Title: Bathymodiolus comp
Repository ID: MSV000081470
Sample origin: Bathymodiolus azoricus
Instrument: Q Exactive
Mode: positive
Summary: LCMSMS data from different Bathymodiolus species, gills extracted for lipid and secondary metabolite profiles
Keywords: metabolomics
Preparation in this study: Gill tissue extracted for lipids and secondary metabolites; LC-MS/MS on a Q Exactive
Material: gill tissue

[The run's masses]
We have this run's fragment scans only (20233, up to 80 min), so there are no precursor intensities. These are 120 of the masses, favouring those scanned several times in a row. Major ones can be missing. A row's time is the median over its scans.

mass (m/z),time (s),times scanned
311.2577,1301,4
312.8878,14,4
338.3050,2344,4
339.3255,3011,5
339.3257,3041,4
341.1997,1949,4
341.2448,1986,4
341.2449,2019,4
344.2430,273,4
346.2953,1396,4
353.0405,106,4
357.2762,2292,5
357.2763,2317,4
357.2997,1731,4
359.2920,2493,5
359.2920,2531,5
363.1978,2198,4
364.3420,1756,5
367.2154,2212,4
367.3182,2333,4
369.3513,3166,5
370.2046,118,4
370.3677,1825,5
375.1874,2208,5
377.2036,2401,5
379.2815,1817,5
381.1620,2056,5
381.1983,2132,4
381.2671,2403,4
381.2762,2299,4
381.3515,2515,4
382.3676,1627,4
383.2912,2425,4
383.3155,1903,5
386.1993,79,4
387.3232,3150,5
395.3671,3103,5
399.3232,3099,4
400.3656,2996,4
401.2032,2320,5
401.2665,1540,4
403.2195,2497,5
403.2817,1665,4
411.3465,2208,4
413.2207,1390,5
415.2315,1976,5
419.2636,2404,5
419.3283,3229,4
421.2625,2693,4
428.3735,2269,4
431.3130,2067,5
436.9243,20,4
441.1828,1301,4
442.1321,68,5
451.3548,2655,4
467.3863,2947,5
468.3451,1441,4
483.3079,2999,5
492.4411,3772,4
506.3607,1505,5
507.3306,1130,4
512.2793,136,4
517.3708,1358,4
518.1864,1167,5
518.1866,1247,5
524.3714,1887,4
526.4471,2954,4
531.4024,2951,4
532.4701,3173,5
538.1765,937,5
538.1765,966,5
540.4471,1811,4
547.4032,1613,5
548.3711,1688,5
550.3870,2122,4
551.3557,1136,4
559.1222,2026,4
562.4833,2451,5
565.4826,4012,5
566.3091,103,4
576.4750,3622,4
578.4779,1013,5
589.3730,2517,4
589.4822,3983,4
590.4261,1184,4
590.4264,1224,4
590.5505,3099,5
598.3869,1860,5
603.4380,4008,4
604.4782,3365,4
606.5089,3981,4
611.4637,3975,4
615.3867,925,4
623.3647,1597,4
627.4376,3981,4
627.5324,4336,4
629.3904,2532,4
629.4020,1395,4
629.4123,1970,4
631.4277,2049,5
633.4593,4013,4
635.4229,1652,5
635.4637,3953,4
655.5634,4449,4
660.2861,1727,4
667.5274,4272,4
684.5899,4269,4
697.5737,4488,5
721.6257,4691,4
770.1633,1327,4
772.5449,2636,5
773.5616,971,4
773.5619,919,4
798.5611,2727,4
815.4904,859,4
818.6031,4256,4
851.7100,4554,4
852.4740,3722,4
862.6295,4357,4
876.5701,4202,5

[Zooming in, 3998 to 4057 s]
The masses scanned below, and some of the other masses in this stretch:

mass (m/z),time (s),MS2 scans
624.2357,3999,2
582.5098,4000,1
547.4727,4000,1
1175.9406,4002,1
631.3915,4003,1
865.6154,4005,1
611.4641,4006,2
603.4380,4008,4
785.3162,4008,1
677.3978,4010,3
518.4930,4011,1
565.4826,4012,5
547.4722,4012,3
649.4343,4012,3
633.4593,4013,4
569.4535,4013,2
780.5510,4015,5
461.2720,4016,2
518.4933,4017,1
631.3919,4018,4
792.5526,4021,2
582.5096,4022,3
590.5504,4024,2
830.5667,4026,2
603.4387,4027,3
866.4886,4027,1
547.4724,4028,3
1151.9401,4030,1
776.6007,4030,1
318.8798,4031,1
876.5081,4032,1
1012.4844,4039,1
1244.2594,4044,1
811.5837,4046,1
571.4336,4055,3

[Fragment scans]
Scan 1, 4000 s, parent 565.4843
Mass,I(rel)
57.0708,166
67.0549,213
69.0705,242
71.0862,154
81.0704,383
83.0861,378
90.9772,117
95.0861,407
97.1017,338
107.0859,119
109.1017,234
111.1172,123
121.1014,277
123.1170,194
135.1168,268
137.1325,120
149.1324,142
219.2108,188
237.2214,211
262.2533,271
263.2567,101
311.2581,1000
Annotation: C35H65O5+; most likely C35H64O5 as [M+H]+. No structure assigned. Class: Glycerolipids.
Assigned peaks: 311.2581 = C19H35O3+; 237.2214 = C16H29O+; 219.2108 = C16H27+; 149.1324 = C11H17+; 137.1325 = C10H17+; 135.1168 = C10H15+; 123.1170 = C9H15+; 121.1014 = C9H13+; 111.1172 = C8H15+; 109.1017 = C8H13+; 107.0859 = C8H11+; 97.1017 = C7H13+; 95.0861 = C7H11+; 83.0861 = C6H11+; 81.0704 = C6H9+; 71.0862 = C5H11+; 69.0705 = C5H9+; 67.0549 = C5H7+; 57.0708 = C4H9+

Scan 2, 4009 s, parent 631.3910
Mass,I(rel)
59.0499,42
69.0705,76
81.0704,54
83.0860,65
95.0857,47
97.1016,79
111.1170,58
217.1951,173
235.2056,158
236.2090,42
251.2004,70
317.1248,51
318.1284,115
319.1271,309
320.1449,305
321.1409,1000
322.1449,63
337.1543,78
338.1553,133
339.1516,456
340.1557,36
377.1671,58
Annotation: Low-mass fragments fit 111.1170 C8H15+, 97.1016 C7H13+, 83.0860 C6H11+, 81.0704 C6H9+, 69.0705 C5H9+.

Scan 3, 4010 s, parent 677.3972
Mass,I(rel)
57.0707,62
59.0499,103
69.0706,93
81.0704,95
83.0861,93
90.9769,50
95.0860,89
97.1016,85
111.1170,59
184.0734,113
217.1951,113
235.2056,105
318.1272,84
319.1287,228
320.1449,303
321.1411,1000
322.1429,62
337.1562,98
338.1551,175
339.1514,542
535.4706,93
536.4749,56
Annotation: Low-mass fragments fit 111.1170 C8H15+, 97.1016 C7H13+, 95.0860 C7H11+, 83.0861 C6H11+, 81.0704 C6H9+, 69.0706 C5H9+.

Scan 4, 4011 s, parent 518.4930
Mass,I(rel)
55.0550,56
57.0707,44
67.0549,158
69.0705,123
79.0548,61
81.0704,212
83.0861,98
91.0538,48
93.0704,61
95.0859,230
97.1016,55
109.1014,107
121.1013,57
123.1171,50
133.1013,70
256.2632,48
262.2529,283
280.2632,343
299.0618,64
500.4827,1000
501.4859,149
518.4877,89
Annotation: C34H64NO2+; most likely C34H65NO3 as [M+H-H2O]+. No structure assigned.
Assigned peaks: 500.4827 = C34H62NO+; 262.2529 = C18H32N+; 133.1013 = C10H13+; 123.1171 = C9H15+; 121.1013 = C9H13+; 109.1014 = C8H13+; 97.1016 = C7H13+; 95.0859 = C7H11+; 93.0704 = C7H9+; 91.0538 = C7H7+; 83.0861 = C6H11+; 81.0704 = C6H9+; 79.0548 = C6H7+; 69.0705 = C5H9+; 67.0549 = C5H7+; 57.0707 = C4H9+; 55.0550 = C4H7+

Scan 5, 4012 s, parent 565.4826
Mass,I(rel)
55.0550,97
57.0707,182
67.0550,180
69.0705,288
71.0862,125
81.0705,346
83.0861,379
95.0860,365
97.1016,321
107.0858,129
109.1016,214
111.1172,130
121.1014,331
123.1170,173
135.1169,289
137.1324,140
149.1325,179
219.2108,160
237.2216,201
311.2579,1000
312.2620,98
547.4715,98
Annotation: The ion is C35H65O5+. Class: Glycerolipids.
Assigned peaks: 311.2579 = C19H35O3+; 237.2216 = C16H29O+; 219.2108 = C16H27+; 149.1325 = C11H17+; 137.1324 = C10H17+; 135.1169 = C10H15+; 123.1170 = C9H15+; 121.1014 = C9H13+; 111.1172 = C8H15+; 109.1016 = C8H13+; 107.0858 = C8H11+; 97.1016 = C7H13+; 95.0860 = C7H11+; 83.0861 = C6H11+; 81.0705 = C6H9+; 71.0862 = C5H11+; 69.0705 = C5H9+; 67.0550 = C5H7+; 57.0707 = C4H9+; 55.0550 = C4H7+

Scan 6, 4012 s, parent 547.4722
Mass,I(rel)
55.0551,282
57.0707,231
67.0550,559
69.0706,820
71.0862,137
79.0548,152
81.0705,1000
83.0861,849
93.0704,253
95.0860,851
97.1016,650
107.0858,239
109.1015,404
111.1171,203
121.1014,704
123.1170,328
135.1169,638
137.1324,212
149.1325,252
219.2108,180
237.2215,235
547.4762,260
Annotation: Appears at about the same time as scan 1, and the two masses fit one molecule, C35H64O5, as [M+H]+ there and [M+H-H2O]+ here. The ion is then C35H63O4+.
Assigned peaks: 547.4762 = precursor; 237.2215 = C16H29O+; 219.2108 = C16H27+; 149.1325 = C11H17+; 137.1324 = C10H17+; 135.1169 = C10H15+; 123.1170 = C9H15+; 121.1014 = C9H13+; 111.1171 = C8H15+; 109.1015 = C8H13+; 107.0858 = C8H11+; 97.1016 = C7H13+; 95.0860 = C7H11+; 93.0704 = C7H9+; 83.0861 = C6H11+; 81.0705 = C6H9+; 79.0548 = C6H7+; 71.0862 = C5H11+; 69.0706 = C5H9+; 67.0550 = C5H7+; 57.0707 = C4H9+; 55.0551 = C4H7+

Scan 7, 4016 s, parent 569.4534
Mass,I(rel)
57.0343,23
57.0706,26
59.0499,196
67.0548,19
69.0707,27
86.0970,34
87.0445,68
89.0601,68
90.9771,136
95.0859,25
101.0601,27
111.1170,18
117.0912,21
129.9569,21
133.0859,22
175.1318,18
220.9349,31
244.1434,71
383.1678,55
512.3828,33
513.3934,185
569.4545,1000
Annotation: Mass differences fit C4H8 to 513.3934. Low-mass fragments fit 133.0859 C6H13O3+, 117.0912 C6H13O2+, 111.1170 C8H15+, 101.0601 C5H9O2+, 95.0859 C7H11+, 89.0601 C4H9O2+, 87.0445 C4H7O2+, 86.0970 C5H12N+, 69.0707 C5H9+, 67.0548 C5H7+, 59.0499 C3H7O+. Often a marker: 89.0601 (polyethylene glycol unit), 86.0970 (leucine or isoleucine immonium); isomers are possible.

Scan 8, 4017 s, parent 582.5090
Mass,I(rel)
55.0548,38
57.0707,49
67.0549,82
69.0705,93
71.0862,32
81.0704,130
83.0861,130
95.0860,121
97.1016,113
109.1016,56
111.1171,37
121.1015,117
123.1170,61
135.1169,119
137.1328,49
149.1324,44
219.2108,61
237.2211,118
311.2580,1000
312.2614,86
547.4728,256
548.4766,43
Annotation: Fragments are those of a diacylglycerol. Mass fits DG 16:1_16:1, C35H64O5, as [M+NH4]+.
Assigned peaks: 547.4728 = C35H63O4+; 311.2580 = C19H35O3+; 237.2211 = C16H29O+; 219.2108 = C16H27+; 149.1324 = C11H17+; 137.1328 = C10H17+; 135.1169 = C10H15+; 123.1170 = C9H15+; 121.1015 = C9H13+; 109.1016 = C8H13+; 97.1016 = C7H13+; 95.0860 = C7H11+; 83.0861 = C6H11+; 81.0704 = C6H9+; 69.0705 = C5H9+; 67.0549 = C5H7+; 57.0707 = C4H9+

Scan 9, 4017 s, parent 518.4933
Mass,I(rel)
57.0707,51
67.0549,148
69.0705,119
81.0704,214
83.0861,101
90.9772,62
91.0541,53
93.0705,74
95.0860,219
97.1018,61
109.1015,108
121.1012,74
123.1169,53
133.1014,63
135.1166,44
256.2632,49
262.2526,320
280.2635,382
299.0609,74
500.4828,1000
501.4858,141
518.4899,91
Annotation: C34H64NO2+; most likely C34H65NO3 as [M+H-H2O]+. No structure assigned.
Assigned peaks: 518.4899 = precursor; 500.4828 = C34H62NO+; 280.2635 = C18H34NO+; 135.1166 = C10H15+; 133.1014 = C10H13+; 123.1169 = C9H15+; 121.1012 = C9H13+; 109.1015 = C8H13+; 97.1018 = C7H13+; 95.0860 = C7H11+; 93.0705 = C7H9+; 91.0541 = C7H7+; 83.0861 = C6H11+; 81.0704 = C6H9+; 69.0705 = C5H9+; 67.0549 = C5H7+; 57.0707 = C4H9+

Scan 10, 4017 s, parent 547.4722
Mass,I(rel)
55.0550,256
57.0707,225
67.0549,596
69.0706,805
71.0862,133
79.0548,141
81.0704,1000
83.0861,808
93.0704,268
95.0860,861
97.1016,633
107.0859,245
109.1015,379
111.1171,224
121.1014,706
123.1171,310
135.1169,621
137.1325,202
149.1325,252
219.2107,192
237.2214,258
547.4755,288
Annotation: This mass peaks at the same time as that of scan 1, and together they fit one molecule, C35H64O5, as [M+H]+ there and [M+H-H2O]+ here. That would make the ion C35H63O4+.
Assigned peaks: 547.4755 = precursor; 237.2214 = C16H29O+; 219.2107 = C16H27+; 149.1325 = C11H17+; 137.1325 = C10H17+; 135.1169 = C10H15+; 123.1171 = C9H15+; 121.1014 = C9H13+; 111.1171 = C8H15+; 109.1015 = C8H13+; 107.0859 = C8H11+; 97.1016 = C7H13+; 95.0860 = C7H11+; 93.0704 = C7H9+; 83.0861 = C6H11+; 81.0704 = C6H9+; 79.0548 = C6H7+; 71.0862 = C5H11+; 69.0706 = C5H9+; 67.0549 = C5H7+; 57.0707 = C4H9+; 55.0550 = C4H7+

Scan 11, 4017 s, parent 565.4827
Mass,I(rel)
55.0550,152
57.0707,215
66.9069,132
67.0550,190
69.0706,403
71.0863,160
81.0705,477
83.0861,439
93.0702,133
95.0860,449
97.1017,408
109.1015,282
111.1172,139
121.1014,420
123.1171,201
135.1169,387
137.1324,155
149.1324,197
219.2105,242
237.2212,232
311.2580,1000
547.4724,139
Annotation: The ion is C35H65O5+. Class: Glycerolipids.
Assigned peaks: 547.4724 = C35H63O4+; 311.2580 = C19H35O3+; 237.2212 = C16H29O+; 219.2105 = C16H27+; 149.1324 = C11H17+; 137.1324 = C10H17+; 135.1169 = C10H15+; 123.1171 = C9H15+; 121.1014 = C9H13+; 111.1172 = C8H15+; 109.1015 = C8H13+; 97.1017 = C7H13+; 95.0860 = C7H11+; 93.0702 = C7H9+; 83.0861 = C6H11+; 81.0705 = C6H9+; 71.0863 = C5H11+; 69.0706 = C5H9+; 67.0550 = C5H7+; 57.0707 = C4H9+; 55.0550 = C4H7+

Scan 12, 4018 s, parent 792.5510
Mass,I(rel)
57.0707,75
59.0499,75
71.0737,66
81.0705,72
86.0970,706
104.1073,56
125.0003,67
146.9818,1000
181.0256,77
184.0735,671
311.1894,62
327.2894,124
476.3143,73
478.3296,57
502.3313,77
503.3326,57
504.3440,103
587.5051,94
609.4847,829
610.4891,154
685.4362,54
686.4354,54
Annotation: Best ion formula, uncertain: C43H80NNaO8P+. Class: Glycerophospholipids.
Assigned peaks: 587.5051 = C38H67O4+; 504.3440 = C24H52NNaO6P+; 502.3313 = C26H49NO6P+; 476.3143 = C24H47NO6P+; 327.2894 = C20H39O3+; 146.9818 = C2H5NaO4P+; 104.1073 = C5H14NO+; 86.0970 = C5H12N+; 81.0705 = C6H9+; 59.0499 = C3H7O+; 57.0707 = C4H9+

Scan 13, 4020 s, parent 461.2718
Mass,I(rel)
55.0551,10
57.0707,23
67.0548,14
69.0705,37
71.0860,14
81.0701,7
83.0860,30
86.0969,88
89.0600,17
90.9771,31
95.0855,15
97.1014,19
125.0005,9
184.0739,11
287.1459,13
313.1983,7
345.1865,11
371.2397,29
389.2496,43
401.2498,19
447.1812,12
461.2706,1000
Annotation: Low-mass fragments fit 97.1014 C7H13+, 95.0855 C7H11+, 89.0600 C4H9O2+, 86.0969 C5H12N+, 83.0860 C6H11+, 81.0701 C6H9+, 71.0860 C5H11+, 69.0705 C5H9+, 67.0548 C5H7+. Often a marker: 89.0600 (polyethylene glycol unit); isomers are possible.

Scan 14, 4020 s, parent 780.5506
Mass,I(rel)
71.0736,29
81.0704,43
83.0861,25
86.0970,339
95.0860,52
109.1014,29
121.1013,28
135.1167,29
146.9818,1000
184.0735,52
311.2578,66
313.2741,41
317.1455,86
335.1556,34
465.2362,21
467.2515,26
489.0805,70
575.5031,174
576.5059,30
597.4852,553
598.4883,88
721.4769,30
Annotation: C42H80NNaO8P+; most likely C42H80NO8P as [M+Na]+. No structure assigned. Class: Glycerophospholipids.
Assigned peaks: 313.2741 = C19H37O3+; 146.9818 = C2H5NaO4P+; 95.0860 = C7H11+; 86.0970 = C5H12N+; 81.0704 = C6H9+

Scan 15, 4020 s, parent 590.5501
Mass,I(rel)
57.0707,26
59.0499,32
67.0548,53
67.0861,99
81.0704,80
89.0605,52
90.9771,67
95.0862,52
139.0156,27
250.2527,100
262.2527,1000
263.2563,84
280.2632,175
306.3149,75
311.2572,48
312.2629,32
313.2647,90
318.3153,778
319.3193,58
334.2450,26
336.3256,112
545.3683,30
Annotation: A weak lead: Cer 38:3;O2, C38H71NO3, [M+H]+.
Assigned peaks: 318.3153 = C22H40N+; 262.2527 = C18H32N+; 250.2527 = C17H32N+; 95.0862 = C7H11+; 81.0704 = C6H9+; 67.0548 = C5H7+

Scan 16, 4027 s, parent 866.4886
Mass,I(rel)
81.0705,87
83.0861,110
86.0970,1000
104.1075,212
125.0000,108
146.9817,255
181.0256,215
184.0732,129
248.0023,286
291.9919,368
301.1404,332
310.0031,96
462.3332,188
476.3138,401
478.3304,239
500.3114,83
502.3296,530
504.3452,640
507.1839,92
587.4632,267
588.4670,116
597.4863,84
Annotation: Low-mass fragments fit 104.1075 C5H14NO+, 86.0970 C5H12N+, 83.0861 C6H11+, 81.0705 C6H9+. Often a marker: 104.1075 (choline); isomers are possible.

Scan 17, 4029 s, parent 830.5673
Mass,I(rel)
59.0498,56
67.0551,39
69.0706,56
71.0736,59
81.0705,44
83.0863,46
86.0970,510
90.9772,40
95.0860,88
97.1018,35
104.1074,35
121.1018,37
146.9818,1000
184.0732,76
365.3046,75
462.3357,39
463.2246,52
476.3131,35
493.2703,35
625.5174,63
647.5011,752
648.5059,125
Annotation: C46H82NNaO8P+; most likely C46H82NO8P as [M+Na]+. No structure assigned. Class: Glycerophospholipids.
Assigned peaks: 365.3046 = C21H42NaO3+; 146.9818 = C2H5NaO4P+; 95.0860 = C7H11+; 86.0970 = C5H12N+; 83.0863 = C6H11+; 81.0705 = C6H9+; 69.0706 = C5H9+; 59.0498 = C3H7O+

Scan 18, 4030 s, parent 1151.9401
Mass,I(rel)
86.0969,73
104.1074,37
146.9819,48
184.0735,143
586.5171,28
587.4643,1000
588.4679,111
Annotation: The ion is C70H128NaO10+. This ion alone may not settle the call. Much of the strong signal is not assigned to this ion.

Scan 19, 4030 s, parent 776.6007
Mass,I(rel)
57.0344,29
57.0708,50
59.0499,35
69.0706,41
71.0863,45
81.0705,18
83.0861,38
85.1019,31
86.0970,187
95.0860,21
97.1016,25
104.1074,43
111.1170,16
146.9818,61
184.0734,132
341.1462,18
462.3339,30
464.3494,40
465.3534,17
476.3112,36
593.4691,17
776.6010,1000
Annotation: Low-mass fragments fit 111.1170 C8H15+, 104.1074 C5H14NO+, 97.1016 C7H13+, 95.0860 C7H11+, 86.0970 C5H12N+, 85.1019 C6H13+, 83.0861 C6H11+, 81.0705 C6H9+, 71.0863 C5H11+, 69.0706 C5H9+. Often a marker: 104.1074 (choline); isomers are possible.

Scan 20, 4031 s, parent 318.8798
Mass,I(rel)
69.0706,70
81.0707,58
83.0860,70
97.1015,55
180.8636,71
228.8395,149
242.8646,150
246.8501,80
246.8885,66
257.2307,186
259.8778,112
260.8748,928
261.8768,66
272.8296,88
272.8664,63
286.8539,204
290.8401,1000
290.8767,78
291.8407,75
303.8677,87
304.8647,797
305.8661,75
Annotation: Reads as inorganic or metal-containing ion.

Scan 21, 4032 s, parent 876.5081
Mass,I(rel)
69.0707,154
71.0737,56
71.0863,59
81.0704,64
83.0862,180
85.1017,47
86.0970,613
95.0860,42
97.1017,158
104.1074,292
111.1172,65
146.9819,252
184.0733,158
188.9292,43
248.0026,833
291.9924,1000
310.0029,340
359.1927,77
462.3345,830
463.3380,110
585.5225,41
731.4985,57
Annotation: Low-mass fragments fit 111.1172 C8H15+, 104.1074 C5H14NO+, 97.1017 C7H13+, 86.0970 C5H12N+, 83.0862 C6H11+, 81.0704 C6H9+, 71.0863 C5H11+. Often a marker: 104.1074 (choline); isomers are possible.

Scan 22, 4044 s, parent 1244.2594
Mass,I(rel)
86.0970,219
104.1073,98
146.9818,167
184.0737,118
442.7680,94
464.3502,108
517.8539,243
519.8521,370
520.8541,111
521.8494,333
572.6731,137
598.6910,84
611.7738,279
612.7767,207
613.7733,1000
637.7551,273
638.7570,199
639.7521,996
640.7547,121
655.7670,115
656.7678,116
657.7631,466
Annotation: Low-mass fragments fit 104.1073 C5H14NO+, 86.0970 C5H12N+.

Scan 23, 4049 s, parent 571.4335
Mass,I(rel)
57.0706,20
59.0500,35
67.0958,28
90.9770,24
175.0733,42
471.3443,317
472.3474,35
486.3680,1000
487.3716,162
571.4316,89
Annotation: Tentative formulas, best first: C34H60NaO5+, score 0.13.

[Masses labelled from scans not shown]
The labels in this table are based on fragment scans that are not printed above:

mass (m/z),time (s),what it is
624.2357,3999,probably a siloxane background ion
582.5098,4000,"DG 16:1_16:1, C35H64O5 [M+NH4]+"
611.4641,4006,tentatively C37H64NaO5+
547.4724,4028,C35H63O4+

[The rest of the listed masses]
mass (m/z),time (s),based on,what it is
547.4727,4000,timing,probably [M+H-H2O]+ of the molecule that gives 582.5098 (DG 16:1_16:1)
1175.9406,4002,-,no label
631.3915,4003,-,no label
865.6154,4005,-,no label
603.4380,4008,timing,probably [M+K]+ of the molecule that gives 565.4826 (C35H64O5)
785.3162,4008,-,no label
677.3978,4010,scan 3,no label
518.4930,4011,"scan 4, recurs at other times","probably C34H65NO3 [M+H-H2O]+ (perhaps background, or a peak's tail)"
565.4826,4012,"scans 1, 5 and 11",probably C35H64O5 [M+H]+
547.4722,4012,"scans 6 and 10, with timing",probably [M+H-H2O]+ of the molecule that gives 565.4826 (C35H64O5)
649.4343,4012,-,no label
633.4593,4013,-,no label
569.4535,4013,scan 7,no label
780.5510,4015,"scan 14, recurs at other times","probably C42H80NO8P [M+Na]+ (perhaps background, or a peak's tail)"
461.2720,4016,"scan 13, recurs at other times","no label (perhaps background, or a peak's tail)"
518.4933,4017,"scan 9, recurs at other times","probably C34H65NO3 [M+H-H2O]+ (perhaps background, or a peak's tail)"
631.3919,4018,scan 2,no label
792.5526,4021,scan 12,tentatively C43H80NNaO8P+
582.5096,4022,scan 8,"DG 16:1_16:1, C35H64O5 [M+NH4]+"
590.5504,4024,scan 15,"tentatively Cer 38:3;O2, C38H71NO3 [M+H]+"
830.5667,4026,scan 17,probably C46H82NO8P [M+Na]+
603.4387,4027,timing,probably [M+K]+ of the molecule that gives 582.5096 (DG 16:1_16:1)
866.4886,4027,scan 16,no label
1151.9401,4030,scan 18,probably C70H128NaO10+ (the spectrum may be mixed)
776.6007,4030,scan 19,no label
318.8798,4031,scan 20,probably an inorganic or metal-containing ion
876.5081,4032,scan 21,no label
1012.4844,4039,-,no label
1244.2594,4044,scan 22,no label
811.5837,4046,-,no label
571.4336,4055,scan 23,no label

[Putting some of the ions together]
- At 4000 s, 2 masses probably come from one molecule, DG 16:1_16:1 (C35H64O5): 582.5098 [M+NH4]+ and 547.4727 [M+H-H2O]+.
- At 4012 s, 3 masses probably come from one molecule, C35H64O5: 565.4826 [M+H]+, 603.4380 [M+K]+ and 547.4722 [M+H-H2O]+.
- At 4022 s, 2 masses probably come from one molecule, DG 16:1_16:1 (C35H64O5): 582.5096 [M+NH4]+ and 603.4387 [M+K]+.